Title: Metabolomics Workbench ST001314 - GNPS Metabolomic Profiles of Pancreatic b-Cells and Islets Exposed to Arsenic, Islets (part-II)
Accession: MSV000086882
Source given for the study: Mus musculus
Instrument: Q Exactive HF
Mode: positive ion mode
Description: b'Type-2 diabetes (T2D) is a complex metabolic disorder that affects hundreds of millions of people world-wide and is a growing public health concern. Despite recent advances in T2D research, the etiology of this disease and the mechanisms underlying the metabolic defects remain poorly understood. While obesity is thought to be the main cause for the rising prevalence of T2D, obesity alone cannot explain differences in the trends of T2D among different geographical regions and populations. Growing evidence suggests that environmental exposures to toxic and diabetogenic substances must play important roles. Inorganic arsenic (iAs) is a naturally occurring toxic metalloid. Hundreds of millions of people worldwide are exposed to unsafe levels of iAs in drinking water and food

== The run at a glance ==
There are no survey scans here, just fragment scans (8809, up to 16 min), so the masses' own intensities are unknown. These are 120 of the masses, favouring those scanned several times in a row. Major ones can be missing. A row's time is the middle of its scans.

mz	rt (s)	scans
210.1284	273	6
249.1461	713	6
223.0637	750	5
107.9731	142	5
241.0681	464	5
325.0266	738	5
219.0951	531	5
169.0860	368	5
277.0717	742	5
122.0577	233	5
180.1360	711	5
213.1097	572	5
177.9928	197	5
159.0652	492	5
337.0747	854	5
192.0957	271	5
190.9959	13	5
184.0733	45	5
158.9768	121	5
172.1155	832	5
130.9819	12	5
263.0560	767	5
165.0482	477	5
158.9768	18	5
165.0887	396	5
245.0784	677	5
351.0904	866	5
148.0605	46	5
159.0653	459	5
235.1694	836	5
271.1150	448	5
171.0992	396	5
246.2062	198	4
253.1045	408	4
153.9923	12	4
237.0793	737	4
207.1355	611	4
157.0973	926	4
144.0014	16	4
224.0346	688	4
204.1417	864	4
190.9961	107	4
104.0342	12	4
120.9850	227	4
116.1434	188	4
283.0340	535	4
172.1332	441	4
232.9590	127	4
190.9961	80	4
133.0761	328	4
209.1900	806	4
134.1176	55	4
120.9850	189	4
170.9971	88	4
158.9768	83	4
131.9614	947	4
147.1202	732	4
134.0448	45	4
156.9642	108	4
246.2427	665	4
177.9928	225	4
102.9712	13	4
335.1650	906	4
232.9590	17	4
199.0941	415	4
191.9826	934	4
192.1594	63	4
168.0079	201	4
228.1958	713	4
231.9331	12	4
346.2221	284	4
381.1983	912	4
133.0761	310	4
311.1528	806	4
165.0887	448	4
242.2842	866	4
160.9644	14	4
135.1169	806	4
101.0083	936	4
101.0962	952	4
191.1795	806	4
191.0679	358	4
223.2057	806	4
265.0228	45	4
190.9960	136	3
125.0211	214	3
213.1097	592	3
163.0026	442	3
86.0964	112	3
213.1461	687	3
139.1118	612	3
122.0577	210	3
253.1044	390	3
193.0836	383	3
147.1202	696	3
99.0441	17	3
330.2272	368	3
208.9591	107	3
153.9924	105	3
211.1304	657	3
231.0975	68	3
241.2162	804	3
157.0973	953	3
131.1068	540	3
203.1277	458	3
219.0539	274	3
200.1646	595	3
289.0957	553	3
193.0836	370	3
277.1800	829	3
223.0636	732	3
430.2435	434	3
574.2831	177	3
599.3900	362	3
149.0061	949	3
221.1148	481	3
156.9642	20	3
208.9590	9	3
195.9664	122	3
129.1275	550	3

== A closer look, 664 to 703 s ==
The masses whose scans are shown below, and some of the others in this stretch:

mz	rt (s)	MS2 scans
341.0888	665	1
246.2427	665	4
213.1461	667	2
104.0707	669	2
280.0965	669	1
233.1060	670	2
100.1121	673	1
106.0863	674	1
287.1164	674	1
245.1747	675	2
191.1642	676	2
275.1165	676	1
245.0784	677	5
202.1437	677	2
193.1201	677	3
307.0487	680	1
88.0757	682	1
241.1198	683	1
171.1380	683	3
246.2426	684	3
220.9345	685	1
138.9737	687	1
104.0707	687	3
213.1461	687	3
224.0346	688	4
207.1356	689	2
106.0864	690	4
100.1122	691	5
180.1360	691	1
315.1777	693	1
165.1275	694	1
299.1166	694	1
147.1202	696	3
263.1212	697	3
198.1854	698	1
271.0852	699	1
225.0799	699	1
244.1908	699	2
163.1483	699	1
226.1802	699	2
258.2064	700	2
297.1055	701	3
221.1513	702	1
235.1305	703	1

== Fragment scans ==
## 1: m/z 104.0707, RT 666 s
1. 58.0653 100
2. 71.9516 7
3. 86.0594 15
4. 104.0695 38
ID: C4H10NO2+; most likely C4H9NO2 as [M+H]+. No structure assigned.
Peak assignments:
  58.0653 C3H8N+ (CH2O2 lost)
  86.0594 C4H8NO+ (H2O lost)
  104.0695 C4H10NO2+ precursor
Chance of each structure for C4H9NO2 [M+H]+:
  3-amino-1-hydroxybutan-2-one, CC(N)C(=O)CO 0.28
  1-amino-1-hydroxybutan-2-one, CCC(=O)C(N)O 0.10
  N-Ethylglycine, CCNCC(=O)O 0.08
  something else 0.54

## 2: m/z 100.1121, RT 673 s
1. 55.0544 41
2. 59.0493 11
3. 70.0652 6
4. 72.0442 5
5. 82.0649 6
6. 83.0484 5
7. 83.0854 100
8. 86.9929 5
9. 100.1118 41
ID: Ion formula C6H14N+; adduct and structure open. Likely class: Organonitrogen compounds.
Peak assignments:
  55.0544 C4H7+ (C2H7N lost)
  70.0652 C4H8N+ (C2H6 lost)
  83.0854 C6H11+ (NH3 lost)
  100.1118 C6H14N+ precursor

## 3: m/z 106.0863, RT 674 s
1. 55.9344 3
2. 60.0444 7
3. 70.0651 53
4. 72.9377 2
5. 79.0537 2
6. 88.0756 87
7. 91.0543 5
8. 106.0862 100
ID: Diethanolamine, OCCNCCO; C4H11NO2, [M+H]+. No standard was run. Likely class: Organonitrogen compounds.
Peak assignments:
  60.0444 C2H6NO+ (C2H6O lost)
  70.0651 C4H8N+ (2 H2O lost)
  88.0756 C4H10NO+ (H2O lost)
  106.0862 C4H12NO2+ precursor
Chance of each structure for C4H11NO2 [M+H]+:
  Diethanolamine, OCCNCCO 0.92
  something else 0.08

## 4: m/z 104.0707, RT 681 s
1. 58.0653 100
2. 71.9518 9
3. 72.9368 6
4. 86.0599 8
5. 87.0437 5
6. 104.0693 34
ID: Ion formula C4H10NO2+; adduct and structure open. Likely class: Carboxylic acids and derivatives.
Peak assignments:
  58.0653 C3H8N+ (CH2O2 lost)
  86.0599 C4H8NO+ (H2O lost)
  87.0437 C4H7O2+ (NH3 lost)
  104.0693 C4H10NO2+ precursor

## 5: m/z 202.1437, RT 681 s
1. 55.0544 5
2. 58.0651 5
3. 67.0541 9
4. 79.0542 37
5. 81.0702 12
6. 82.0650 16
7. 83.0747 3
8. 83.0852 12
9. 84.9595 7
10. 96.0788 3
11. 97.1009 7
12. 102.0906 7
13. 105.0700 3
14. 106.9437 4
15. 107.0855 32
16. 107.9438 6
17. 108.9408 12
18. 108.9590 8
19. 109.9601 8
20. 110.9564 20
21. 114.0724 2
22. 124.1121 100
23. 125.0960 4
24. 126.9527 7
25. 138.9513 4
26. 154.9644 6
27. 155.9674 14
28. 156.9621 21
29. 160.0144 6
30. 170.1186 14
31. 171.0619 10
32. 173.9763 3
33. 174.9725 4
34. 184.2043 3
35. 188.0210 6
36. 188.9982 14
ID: C10H20NO3+; most likely C10H19NO3 as [M+H]+. No structure assigned.
Peak assignments:
  55.0544 C4H7+ (C6H13NO3 lost)
  58.0651 C3H8N+ (C7H12O3 lost)
  67.0541 C5H7+ (C5H13NO3 lost)
  79.0542 C6H7+
  81.0702 C6H9+ (C4H11NO3 lost)
  82.0650 C5H8N+ (C5H12O3 lost)
  83.0852 C6H11+ (C4H9NO3 lost)
  97.1009 C7H13+ (C3H7NO3 lost)
  102.0906 C5H12NO+ (C5H8O2 lost)
  107.0855 C8H11+
  124.1121 C8H14N+ (C2H6O3 lost)

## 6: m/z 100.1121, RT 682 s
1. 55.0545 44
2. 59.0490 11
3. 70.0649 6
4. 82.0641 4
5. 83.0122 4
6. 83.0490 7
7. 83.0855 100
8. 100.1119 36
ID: Ion formula C6H14N+; adduct and structure open. Likely class: Organonitrogen compounds.
Peak assignments:
  55.0545 C4H7+ (C2H7N lost)
  70.0649 C4H8N+ (C2H6 lost)
  83.0855 C6H11+ (NH3 lost)
  100.1119 C6H14N+ precursor

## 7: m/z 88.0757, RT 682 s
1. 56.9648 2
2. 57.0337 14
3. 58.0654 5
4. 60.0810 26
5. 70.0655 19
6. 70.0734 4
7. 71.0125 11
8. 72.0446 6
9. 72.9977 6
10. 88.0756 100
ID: Ion formula C4H10NO+; adduct and structure open.
Peak assignments:
  57.0337 C3H5O+ (CH5N lost)
  58.0654 C3H8N+ (CH2O lost)
  60.0810 C3H10N+ (CO lost)
  70.0655 C4H8N+ (H2O lost)
  72.0446 C3H6NO+ (CH4 lost)
  88.0756 C4H10NO+ precursor

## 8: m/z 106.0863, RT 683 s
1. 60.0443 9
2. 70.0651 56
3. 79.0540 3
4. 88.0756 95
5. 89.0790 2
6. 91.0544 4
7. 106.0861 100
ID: Ion formula C4H12NO2+; adduct and structure open. Likely class: Organonitrogen compounds.
Peak assignments:
  60.0443 C2H6NO+ (C2H6O lost)
  70.0651 C4H8N+ (2 H2O lost)
  88.0756 C4H10NO+ (H2O lost)
  106.0861 C4H12NO2+ precursor

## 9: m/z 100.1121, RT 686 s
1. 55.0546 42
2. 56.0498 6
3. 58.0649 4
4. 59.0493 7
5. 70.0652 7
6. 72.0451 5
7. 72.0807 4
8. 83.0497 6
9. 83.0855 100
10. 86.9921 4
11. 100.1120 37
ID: Ion formula C6H14N+; adduct and structure open. Likely class: Organonitrogen compounds.
Peak assignments:
  55.0546 C4H7+ (C2H7N lost)
  56.0498 C3H6N+ (C3H8 lost)
  70.0652 C4H8N+ (C2H6 lost)
  83.0855 C6H11+ (NH3 lost)
  100.1120 C6H14N+ precursor

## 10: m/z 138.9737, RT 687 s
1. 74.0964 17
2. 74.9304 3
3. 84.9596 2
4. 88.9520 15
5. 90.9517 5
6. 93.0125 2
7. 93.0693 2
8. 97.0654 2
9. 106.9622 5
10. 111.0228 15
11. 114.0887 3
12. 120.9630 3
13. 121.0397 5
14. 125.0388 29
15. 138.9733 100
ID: Precursor loses H2O to 120.9630. No formula scored well. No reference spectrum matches.

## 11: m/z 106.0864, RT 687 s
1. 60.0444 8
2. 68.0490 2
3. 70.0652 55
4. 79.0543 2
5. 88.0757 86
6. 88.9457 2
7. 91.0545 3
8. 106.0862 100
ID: Ion formula C4H12NO2+; adduct and structure open. Likely class: Organonitrogen compounds.
Peak assignments:
  60.0444 C2H6NO+ (C2H6O lost)
  70.0652 C4H8N+ (2 H2O lost)
  88.0757 C4H10NO+ (H2O lost)
  106.0862 C4H12NO2+ precursor

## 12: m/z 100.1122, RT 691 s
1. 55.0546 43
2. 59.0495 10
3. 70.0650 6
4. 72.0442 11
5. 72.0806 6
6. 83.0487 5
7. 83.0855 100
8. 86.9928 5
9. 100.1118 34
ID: Ion formula C6H14N+; adduct and structure open. Likely class: Organonitrogen compounds.
Peak assignments:
  55.0546 C4H7+ (C2H7N lost)
  70.0650 C4H8N+ (C2H6 lost)
  72.0806 C4H10N+ (C2H4 lost)
  83.0855 C6H11+ (NH3 lost)
  100.1118 C6H14N+ precursor

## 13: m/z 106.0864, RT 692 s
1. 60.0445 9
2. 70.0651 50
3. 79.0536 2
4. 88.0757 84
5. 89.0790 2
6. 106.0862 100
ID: Diethanolamine, OCCNCCO; C4H11NO2, [M+H]+. No standard was run. Likely class: Organonitrogen compounds.
Peak assignments:
  60.0445 C2H6NO+ (C2H6O lost)
  70.0651 C4H8N+ (2 H2O lost)
  88.0757 C4H10NO+ (H2O lost)
  106.0862 C4H12NO2+ precursor
Chance of each structure for C4H11NO2 [M+H]+:
  Diethanolamine, OCCNCCO 0.92
  something else 0.08

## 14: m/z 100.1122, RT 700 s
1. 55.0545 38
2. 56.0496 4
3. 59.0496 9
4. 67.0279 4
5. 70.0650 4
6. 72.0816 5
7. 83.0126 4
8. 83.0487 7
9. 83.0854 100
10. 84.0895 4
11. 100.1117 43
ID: Ion formula C6H14N+; adduct and structure open. Likely class: Organonitrogen compounds.
Peak assignments:
  55.0545 C4H7+ (C2H7N lost)
  70.0650 C4H8N+ (C2H6 lost)
  72.0816 C4H10N+ (C2H4 lost)
  83.0854 C6H11+ (NH3 lost)
  100.1117 C6H14N+ precursor

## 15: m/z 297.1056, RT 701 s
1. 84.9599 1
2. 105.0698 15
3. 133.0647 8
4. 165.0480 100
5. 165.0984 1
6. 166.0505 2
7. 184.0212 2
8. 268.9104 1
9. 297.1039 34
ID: Ion formula probably C17H17N2OS+.
Peak assignments:
  105.0698 C8H9+ (C9H8N2OS lost)
  133.0647 C9H9O+ (C8H8N2S lost)
  165.0480 C8H9N2S+ (C9H8O lost)
  297.1039 C17H17N2OS+ precursor

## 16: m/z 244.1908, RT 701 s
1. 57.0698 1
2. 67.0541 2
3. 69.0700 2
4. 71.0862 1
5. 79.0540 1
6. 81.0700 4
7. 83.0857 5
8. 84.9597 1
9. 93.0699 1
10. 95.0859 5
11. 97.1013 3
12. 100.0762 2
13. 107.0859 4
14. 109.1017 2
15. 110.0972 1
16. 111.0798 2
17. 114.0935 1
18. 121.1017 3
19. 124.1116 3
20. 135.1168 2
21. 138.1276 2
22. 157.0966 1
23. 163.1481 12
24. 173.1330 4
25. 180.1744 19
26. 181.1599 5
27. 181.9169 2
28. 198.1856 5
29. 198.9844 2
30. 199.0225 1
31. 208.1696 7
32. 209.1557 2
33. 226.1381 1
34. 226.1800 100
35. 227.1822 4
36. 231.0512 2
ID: C13H26NO3+; most likely C13H25NO3 as [M+H]+. No structure assigned. Likely class: Fatty Acyls.
Peak assignments:
  81.0700 C6H9+ (C7H17NO3 lost)
  83.0857 C6H11+ (C7H15NO3 lost)
  95.0859 C7H11+ (C6H15NO3 lost)
  107.0859 C8H11+
  163.1481 C12H19+
  180.1744 C12H22N+ (CH2O2 + H2O lost)
  198.1856 C12H24NO+ (CH2O2 lost)
  208.1696 C13H22NO+ (2 H2O lost)
  226.1800 C13H24NO2+ (H2O lost)
Chance of each structure for C13H25NO3 [M+H]+:
  13-amino-13-oxotridecanoic acid, NC(=O)CCCCCCCCCCCC(=O)O (in silico) 0.21
  something else 0.79

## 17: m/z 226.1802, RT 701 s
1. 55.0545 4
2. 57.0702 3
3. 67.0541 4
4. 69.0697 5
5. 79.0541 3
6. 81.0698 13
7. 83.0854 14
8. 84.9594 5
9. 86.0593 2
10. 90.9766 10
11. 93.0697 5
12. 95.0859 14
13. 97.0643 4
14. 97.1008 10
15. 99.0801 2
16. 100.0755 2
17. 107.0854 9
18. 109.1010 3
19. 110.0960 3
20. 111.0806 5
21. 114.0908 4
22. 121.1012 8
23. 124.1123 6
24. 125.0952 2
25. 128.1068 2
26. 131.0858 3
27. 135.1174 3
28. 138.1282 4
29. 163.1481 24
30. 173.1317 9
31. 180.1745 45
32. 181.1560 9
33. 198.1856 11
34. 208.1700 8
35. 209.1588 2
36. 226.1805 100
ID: Comes out with scan 16, and together they fit one molecule, C13H25NO3, as [M+H]+ there and [M+H-H2O]+ here. That would make the ion C13H24NO2+.
Peak assignments:
  55.0545 C4H7+ (C9H17NO2 lost)
  57.0702 C4H9+ (C9H15NO2 lost)
  67.0541 C5H7+ (C8H17NO2 lost)
  69.0697 C5H9+ (C8H15NO2 lost)
  79.0541 C6H7+ (C7H17NO2 lost)
  81.0698 C6H9+ (C7H15NO2 lost)
  83.0854 C6H11+ (C7H13NO2 lost)
  86.0593 C4H8NO+ (C9H16O lost)
  93.0697 C7H9+ (C6H15NO2 lost)
  95.0859 C7H11+ (C6H13NO2 lost)
  97.0643 C6H9O+ (C7H15NO lost)
  97.1008 C7H13+ (C6H11NO2 lost)
  99.0801 C6H11O+ (C7H13NO lost)
  100.0755 C5H10NO+ (C8H14O lost)
  107.0854 C8H11+ (C5H13NO2 lost)
  109.1010 C8H13+ (C5H11NO2 lost)
  110.0960 C7H12N+ (C6H12O2 lost)
  111.0806 C7H11O+ (C6H13NO lost)
  114.0908 C6H12NO+ (C7H12O lost)
  121.1012 C9H13+ (C4H11NO2 lost)
  124.1123 C8H14N+ (C5H10O2 lost)
  125.0952 C8H13O+ (C5H11NO lost)
  128.1068 C7H14NO+ (C6H10O lost)
  131.0858 C10H11+
  135.1174 C10H15+ (C3H9NO2 lost)
  138.1282 C9H16N+ (C4H8O2 lost)
  163.1481 C12H19+ (CH5NO2 lost)
  173.1317 C13H17+ (2 H2O + NH3 lost)
  180.1745 C12H22N+ (CH2O2 lost)
  198.1856 C12H24NO+ (CO lost)
  208.1700 C13H22NO+ (H2O lost)
  226.1805 C13H24NO2+ precursor

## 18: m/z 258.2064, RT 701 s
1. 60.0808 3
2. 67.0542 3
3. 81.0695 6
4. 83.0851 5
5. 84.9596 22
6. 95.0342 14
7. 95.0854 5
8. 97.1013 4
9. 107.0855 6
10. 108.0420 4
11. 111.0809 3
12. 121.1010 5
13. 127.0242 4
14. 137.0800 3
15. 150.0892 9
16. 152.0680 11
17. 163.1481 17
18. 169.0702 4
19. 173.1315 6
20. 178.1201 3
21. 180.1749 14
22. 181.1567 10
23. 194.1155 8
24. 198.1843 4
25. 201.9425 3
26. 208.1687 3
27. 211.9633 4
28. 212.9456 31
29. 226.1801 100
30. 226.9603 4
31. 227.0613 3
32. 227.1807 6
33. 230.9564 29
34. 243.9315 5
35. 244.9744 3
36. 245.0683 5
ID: C14H28NO3+; most likely C14H27NO3 as [M+H]+. No structure assigned.
Peak assignments:
  81.0695 C6H9+ (C8H19NO3 lost)
  83.0851 C6H11+ (C8H17NO3 lost)
  95.0854 C7H11+ (C7H17NO3 lost)
  107.0855 C8H11+
  121.1010 C9H13+
  163.1481 C12H19+
  173.1315 C13H17+
  180.1749 C12H22N+ (C2H6O3 lost)
  198.1843 C12H24NO+ (C2H4O2 lost)
  226.1801 C13H24NO2+ (CH4O lost)

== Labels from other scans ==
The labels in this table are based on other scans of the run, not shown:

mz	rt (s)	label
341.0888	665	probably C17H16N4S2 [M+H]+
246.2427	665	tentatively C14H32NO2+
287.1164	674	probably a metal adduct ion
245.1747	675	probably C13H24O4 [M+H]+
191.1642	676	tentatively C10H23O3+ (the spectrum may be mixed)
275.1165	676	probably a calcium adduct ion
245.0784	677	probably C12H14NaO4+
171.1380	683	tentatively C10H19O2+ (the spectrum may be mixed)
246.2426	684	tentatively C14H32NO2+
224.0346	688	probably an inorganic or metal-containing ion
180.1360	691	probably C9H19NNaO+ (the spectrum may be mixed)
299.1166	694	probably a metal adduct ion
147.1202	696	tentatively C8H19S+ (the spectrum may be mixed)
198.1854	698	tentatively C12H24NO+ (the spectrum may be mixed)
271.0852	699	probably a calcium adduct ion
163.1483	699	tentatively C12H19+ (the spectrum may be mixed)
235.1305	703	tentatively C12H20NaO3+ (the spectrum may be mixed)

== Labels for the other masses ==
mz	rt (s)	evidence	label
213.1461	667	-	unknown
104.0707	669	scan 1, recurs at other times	probably C4H9NO2 [M+H]+ (perhaps background, or a peak's tail)
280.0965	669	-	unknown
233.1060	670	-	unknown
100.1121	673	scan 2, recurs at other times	C6H14N+ (perhaps background, or a peak's tail)
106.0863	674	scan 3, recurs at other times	Diethanolamine, C4H11NO2 [M+H]+, usually a lab contaminant (perhaps background, or a peak's tail)
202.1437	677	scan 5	probably C10H19NO3 [M+H]+
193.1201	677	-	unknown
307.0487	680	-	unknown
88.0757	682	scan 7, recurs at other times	C4H10NO+ (perhaps background, or a peak's tail)
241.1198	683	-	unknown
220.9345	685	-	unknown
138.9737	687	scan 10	unknown
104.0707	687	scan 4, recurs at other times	C4H10NO2+ (perhaps background, or a peak's tail)
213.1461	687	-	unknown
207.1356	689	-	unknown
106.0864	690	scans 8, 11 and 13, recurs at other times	Diethanolamine, C4H11NO2 [M+H]+, usually a lab contaminant (perhaps background, or a peak's tail)
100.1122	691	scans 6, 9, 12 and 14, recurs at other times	C6H14N+ (perhaps background, or a peak's tail)
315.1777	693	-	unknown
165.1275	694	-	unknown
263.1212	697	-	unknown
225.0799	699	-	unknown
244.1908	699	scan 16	probably C13H25NO3 [M+H]+
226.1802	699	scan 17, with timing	probably [M+H-H2O]+ of the molecule that gives 244.1908 (C13H25NO3)
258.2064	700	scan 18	probably C14H27NO3 [M+H]+
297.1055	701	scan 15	tentatively C17H17N2OS+
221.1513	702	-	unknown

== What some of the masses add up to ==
- At 699 s, 2 masses probably come from one molecule, C13H25NO3: 244.1908 [M+H]+ and 226.1802 [M+H-H2O]+.